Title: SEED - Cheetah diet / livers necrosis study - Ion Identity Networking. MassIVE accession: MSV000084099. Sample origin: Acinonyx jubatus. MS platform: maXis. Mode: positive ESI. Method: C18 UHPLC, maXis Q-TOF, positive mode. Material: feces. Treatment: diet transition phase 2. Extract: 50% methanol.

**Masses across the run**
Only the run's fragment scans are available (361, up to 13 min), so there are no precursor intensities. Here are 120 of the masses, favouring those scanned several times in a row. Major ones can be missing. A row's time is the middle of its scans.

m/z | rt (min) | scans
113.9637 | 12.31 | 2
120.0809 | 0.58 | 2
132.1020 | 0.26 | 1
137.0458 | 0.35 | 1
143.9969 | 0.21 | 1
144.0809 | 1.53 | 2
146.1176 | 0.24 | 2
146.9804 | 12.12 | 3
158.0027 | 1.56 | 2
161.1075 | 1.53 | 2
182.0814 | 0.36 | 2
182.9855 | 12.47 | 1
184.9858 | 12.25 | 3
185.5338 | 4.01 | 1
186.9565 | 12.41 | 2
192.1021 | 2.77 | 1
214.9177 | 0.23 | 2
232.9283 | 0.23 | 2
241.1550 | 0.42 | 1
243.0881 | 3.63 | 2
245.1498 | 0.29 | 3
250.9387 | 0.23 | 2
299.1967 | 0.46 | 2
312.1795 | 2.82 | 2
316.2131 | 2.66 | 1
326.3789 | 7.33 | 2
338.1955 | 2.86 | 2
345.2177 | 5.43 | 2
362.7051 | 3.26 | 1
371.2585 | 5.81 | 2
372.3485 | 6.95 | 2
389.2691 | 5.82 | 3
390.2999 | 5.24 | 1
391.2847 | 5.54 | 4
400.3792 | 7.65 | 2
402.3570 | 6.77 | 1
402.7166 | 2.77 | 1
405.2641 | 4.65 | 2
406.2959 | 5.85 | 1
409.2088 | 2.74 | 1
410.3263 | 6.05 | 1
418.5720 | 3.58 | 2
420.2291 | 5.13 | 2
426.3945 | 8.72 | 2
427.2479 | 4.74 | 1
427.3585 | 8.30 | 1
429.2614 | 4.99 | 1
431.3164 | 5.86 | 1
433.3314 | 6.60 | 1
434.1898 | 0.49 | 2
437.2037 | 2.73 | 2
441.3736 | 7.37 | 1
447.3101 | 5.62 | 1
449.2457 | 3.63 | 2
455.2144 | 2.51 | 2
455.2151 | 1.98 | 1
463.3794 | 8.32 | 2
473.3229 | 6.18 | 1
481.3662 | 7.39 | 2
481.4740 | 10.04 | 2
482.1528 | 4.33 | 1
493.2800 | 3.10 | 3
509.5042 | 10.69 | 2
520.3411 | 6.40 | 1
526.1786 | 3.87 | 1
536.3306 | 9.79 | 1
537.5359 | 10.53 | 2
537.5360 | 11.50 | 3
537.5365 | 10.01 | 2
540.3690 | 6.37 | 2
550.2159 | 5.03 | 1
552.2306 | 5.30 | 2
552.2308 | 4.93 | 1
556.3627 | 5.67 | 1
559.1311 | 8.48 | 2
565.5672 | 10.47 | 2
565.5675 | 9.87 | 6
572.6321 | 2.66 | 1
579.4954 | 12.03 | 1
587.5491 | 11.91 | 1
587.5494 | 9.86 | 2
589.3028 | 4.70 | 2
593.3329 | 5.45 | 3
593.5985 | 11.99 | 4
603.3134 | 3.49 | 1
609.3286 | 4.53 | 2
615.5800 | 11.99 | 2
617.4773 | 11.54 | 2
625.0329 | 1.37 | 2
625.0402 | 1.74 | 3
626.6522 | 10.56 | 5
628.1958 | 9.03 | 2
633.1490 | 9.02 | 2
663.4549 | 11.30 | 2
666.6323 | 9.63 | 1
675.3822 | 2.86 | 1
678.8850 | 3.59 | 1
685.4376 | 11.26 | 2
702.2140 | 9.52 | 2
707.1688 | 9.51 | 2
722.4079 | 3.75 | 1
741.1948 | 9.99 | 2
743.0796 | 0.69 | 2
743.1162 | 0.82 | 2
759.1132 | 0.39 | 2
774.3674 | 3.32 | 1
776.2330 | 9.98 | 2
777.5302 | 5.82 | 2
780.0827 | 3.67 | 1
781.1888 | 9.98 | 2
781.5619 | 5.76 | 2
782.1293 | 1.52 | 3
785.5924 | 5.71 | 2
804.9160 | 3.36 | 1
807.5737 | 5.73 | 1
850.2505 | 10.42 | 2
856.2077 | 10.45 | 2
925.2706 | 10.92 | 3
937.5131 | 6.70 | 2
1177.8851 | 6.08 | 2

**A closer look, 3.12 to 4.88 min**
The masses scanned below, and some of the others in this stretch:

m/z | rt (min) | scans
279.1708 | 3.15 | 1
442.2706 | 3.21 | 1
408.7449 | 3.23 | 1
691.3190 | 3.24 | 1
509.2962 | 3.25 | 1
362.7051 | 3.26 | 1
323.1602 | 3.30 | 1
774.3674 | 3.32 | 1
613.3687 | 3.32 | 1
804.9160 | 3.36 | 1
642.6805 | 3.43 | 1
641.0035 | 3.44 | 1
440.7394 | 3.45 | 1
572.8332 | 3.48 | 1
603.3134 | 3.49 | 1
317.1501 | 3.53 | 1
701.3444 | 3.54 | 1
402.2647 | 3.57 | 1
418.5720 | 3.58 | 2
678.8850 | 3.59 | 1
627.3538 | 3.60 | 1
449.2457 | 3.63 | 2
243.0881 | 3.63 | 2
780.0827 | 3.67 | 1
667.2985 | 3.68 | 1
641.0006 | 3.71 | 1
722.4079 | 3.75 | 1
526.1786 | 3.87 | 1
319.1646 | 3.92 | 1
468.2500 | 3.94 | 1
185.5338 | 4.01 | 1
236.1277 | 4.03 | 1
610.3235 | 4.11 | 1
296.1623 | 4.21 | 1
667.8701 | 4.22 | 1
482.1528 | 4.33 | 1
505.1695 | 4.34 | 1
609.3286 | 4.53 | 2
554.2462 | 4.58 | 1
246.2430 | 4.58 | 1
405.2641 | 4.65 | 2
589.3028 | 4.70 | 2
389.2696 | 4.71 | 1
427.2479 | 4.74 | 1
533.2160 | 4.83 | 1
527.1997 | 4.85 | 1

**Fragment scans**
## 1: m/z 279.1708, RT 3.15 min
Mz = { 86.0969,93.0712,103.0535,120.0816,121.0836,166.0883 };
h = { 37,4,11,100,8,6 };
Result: Tentatively H-Phe-Leu-OH, CC(C)CC(NC(=O)C(N)Cc1ccccc1)C(=O)O or a related isomer (C15H22N2O3, [M+H]+). Class: Carboxylic acids and derivatives.

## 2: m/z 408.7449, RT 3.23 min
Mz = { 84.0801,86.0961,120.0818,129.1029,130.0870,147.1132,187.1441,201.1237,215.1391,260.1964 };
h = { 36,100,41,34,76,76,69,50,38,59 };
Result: Small ions: 147.1132 C6H15N2O2+, 129.1029 C6H13N2O+, 86.0961 C5H12N+.

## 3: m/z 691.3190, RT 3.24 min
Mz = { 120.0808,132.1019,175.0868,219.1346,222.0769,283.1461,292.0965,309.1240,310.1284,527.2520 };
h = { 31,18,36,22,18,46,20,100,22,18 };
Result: Ion formula probably C33H47N4O12+.

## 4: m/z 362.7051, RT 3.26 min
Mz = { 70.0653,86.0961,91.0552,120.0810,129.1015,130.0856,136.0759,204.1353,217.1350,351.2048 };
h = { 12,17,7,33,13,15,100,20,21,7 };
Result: Small ions: 136.0759 C8H10NO+, 120.0810 C8H10N+, 86.0961 C5H12N+, 70.0653 C4H8N+. Commonly read as 136.0759 (tyrosine immonium), 120.0810 (phenylalanine immonium), 86.0961 (leucine or isoleucine immonium), though other structures fit.

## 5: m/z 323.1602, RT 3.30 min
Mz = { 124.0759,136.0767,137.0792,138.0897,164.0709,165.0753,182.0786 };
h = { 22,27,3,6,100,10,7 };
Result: Ion formula probably C16H23N2O5+.

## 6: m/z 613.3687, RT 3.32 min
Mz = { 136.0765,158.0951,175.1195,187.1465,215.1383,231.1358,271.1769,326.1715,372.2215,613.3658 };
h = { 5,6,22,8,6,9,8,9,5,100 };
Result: C27H49N8O8+; most likely C27H48N8O8 as [M+H]+. No structure assigned. A better scan would help confirm this.

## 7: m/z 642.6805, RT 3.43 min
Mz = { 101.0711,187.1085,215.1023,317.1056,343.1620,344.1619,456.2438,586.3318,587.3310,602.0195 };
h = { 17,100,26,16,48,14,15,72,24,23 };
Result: Small ions: 101.0711 C4H9N2O+.

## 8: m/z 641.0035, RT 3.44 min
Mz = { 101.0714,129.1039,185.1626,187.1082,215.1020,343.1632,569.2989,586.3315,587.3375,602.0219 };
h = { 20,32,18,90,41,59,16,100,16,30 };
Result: Small ions: 101.0714 C4H9N2O+.

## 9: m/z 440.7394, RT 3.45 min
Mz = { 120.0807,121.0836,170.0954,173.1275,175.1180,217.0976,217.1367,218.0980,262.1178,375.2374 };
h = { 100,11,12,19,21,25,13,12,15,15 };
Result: Small ions: 120.0807 C8H10N+. Commonly read as 120.0807 (phenylalanine immonium), though other structures fit.

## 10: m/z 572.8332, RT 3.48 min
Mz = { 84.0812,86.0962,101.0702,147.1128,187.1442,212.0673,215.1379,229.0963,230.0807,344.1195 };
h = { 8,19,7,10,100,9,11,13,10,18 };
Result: Small ions: 147.1128 C6H15N2O2+, 86.0962 C5H12N+, 84.0812 C5H10N+.

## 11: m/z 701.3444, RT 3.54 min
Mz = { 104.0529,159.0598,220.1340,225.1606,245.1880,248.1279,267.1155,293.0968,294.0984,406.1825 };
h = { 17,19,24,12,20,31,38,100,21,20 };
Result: Unknown.

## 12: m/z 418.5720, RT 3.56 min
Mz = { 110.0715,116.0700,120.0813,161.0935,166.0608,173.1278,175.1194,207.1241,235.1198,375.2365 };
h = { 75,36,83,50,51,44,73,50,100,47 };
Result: Small ions: 120.0813 C8H10N+, 110.0715 C5H8N3+. Commonly read as 120.0813 (phenylalanine immonium), 110.0715 (histidine immonium), though other structures fit.

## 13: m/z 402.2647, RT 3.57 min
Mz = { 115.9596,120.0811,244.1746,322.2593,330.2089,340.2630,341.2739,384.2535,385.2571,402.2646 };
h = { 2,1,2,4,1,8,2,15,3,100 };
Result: Precursor loses H2O to 384.2535. Ion formula probably C24H36NO4+. A better scan would help confirm this.
Ranked candidates for C24H35NO4 [M+H]+: Aspochalasin D, CC1=CC2C=C(C)C(C)C3C(CC(C)C)N=C(O)C23C(=O)C=CC(O)C(O)CC1 12%; Aspochalasin S, CC1=CC2C=C(C)C(C)C3C(CC(C)C)NC(=O)C23C(=O)CC(O)C(=O)CCC1 4%; Aspochalasin P, CC1=CC2C=C(C)C(C)C3C(CC(C)C)NC(=O)C23C(=O)CCC(=O)C(O)CC1 3%; not listed 81%

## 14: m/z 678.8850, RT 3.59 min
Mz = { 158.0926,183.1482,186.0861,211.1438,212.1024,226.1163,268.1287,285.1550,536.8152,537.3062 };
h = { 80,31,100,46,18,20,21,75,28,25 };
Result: Small ions: 158.0926 C6H12N3O2+.

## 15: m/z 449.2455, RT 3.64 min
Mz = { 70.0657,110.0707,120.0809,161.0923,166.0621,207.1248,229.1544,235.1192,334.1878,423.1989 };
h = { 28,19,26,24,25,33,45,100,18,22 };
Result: Reads as magnesium adduct ion (MgC17H37N4O8+).

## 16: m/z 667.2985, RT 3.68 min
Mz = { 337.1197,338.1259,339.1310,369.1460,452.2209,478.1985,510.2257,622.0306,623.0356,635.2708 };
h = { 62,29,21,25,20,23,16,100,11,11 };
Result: Precursor loses CH4O to 635.2708. C34H43N4O10+; most likely C34H42N4O10 as [M+H]+. No structure assigned. Class: Tetrapyrroles and derivatives. A better scan would help confirm this.
Ranked candidates for C34H42N4O10 [M+H]+: COC(=O)C1C(=O)c2c([nH]c(CC3NC(=O)C(C)=C3CCO)c2C)C1c1[nH]c(CC2NC(=O)C(C(O)CO)=C2C)c(C)c1CCC(=O)O (in silico) 13%; not listed 87%

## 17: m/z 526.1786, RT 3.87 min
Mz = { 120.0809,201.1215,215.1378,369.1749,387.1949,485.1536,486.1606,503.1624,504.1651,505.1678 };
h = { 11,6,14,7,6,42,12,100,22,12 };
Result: Small ions: 120.0809 C8H10N+.

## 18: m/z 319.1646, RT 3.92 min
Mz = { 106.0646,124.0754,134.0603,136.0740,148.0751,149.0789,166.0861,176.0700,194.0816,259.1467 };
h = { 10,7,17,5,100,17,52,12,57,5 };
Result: C17H23N2O4+; most likely C17H22N2O4 as [M+H]+. No structure assigned.

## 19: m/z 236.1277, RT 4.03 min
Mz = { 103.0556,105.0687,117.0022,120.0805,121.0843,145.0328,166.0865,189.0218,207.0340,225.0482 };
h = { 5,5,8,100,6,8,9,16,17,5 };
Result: Small ions: 166.0865 C9H12NO2+, 120.0805 C8H10N+. Commonly read as 120.0805 (phenylalanine immonium), though other structures fit. Candidate ion formulas, none certain: C13H18NO3+, score 0.26. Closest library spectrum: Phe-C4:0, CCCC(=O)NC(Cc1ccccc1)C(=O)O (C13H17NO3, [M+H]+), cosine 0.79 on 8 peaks; too weak to name it.

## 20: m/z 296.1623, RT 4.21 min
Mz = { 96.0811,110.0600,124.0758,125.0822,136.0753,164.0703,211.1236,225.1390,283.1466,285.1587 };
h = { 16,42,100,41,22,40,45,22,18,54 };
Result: Small ions: 125.0822 C5H9N4+, 124.0758 C7H10NO+, 110.0600 C6H8NO+, 96.0811 C6H10N+.

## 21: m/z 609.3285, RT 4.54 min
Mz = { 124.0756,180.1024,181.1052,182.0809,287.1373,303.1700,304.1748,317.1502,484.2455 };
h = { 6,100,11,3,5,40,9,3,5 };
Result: C33H45N4O7+; most likely C33H44N4O7 as [M+H]+. No structure assigned. Class: Tetrapyrroles and derivatives.

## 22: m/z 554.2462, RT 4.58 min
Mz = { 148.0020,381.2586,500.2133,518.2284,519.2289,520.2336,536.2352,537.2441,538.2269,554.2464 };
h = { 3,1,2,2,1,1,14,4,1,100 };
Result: Precursor loses H2O to 536.2352, 3 H2O to 500.2133.

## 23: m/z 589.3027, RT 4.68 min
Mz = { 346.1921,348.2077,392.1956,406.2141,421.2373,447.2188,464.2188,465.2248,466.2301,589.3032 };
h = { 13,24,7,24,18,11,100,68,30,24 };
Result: C33H41N4O6+; most likely C33H40N4O6 as [M+H]+. No structure assigned. Class: Tetrapyrroles and derivatives.
Ranked candidates for C33H40N4O6 [M+H]+: CC=C1C(=CC2=NC(=Cc3[nH]c(CC4NC(=O)C(CC)=C4C)c(C)c3CCC(=O)O)C(CCC(=O)O)=C2C)NC(=O)C1C (in silico) 13%; not listed 87%

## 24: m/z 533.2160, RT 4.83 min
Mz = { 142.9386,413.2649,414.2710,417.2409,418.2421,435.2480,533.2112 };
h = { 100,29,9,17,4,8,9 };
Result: Candidate ion formulas, none certain: C25H42O6PS2+, score 0.86. The first would be C25H41O6PS2 as [M+H]+.

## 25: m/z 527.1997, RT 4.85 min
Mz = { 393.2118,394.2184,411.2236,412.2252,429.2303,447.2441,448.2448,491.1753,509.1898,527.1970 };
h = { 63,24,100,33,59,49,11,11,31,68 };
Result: Precursor loses H2O to 509.1898, SO3 to 447.2441.

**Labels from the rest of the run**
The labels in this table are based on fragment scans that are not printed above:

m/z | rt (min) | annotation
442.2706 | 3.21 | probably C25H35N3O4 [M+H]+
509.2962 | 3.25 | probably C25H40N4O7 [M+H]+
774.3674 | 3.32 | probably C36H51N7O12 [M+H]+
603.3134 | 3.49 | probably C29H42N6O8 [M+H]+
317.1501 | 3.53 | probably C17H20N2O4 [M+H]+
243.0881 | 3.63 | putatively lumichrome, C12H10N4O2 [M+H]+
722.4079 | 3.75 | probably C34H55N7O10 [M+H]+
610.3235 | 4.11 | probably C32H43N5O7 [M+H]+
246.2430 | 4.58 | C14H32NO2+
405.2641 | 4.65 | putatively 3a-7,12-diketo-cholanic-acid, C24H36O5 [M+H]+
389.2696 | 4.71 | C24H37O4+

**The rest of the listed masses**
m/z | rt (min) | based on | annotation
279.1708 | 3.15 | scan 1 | tentatively H-Phe-Leu-OH or an isomer, C15H22N2O3 [M+H]+
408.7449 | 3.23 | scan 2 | unknown
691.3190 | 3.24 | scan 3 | tentatively C33H47N4O12+
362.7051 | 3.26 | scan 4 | unknown
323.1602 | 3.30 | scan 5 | tentatively C16H23N2O5+
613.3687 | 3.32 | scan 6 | probably C27H48N8O8 [M+H]+
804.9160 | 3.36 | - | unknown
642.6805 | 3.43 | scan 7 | unknown
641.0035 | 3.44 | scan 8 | unknown
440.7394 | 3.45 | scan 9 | unknown
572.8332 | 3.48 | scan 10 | unknown
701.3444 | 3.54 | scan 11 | unknown
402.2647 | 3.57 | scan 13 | tentatively C24H36NO4+
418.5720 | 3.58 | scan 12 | unknown
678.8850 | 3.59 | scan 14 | unknown
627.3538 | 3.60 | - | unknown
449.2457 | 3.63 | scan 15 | probably a magnesium adduct ion
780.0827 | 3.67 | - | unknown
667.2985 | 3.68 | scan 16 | probably C34H42N4O10 [M+H]+
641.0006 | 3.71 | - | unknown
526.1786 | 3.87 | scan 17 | unknown
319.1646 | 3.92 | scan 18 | probably C17H22N2O4 [M+H]+
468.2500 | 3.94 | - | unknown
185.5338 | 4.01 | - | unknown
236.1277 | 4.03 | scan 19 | unknown
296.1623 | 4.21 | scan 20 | unknown
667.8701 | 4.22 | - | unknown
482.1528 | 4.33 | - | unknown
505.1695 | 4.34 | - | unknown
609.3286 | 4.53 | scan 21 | probably C33H44N4O7 [M+H]+
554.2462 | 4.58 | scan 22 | unknown
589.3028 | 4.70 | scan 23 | probably C33H40N4O6 [M+H]+
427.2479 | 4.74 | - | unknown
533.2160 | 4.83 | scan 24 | unknown
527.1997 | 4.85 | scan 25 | unknown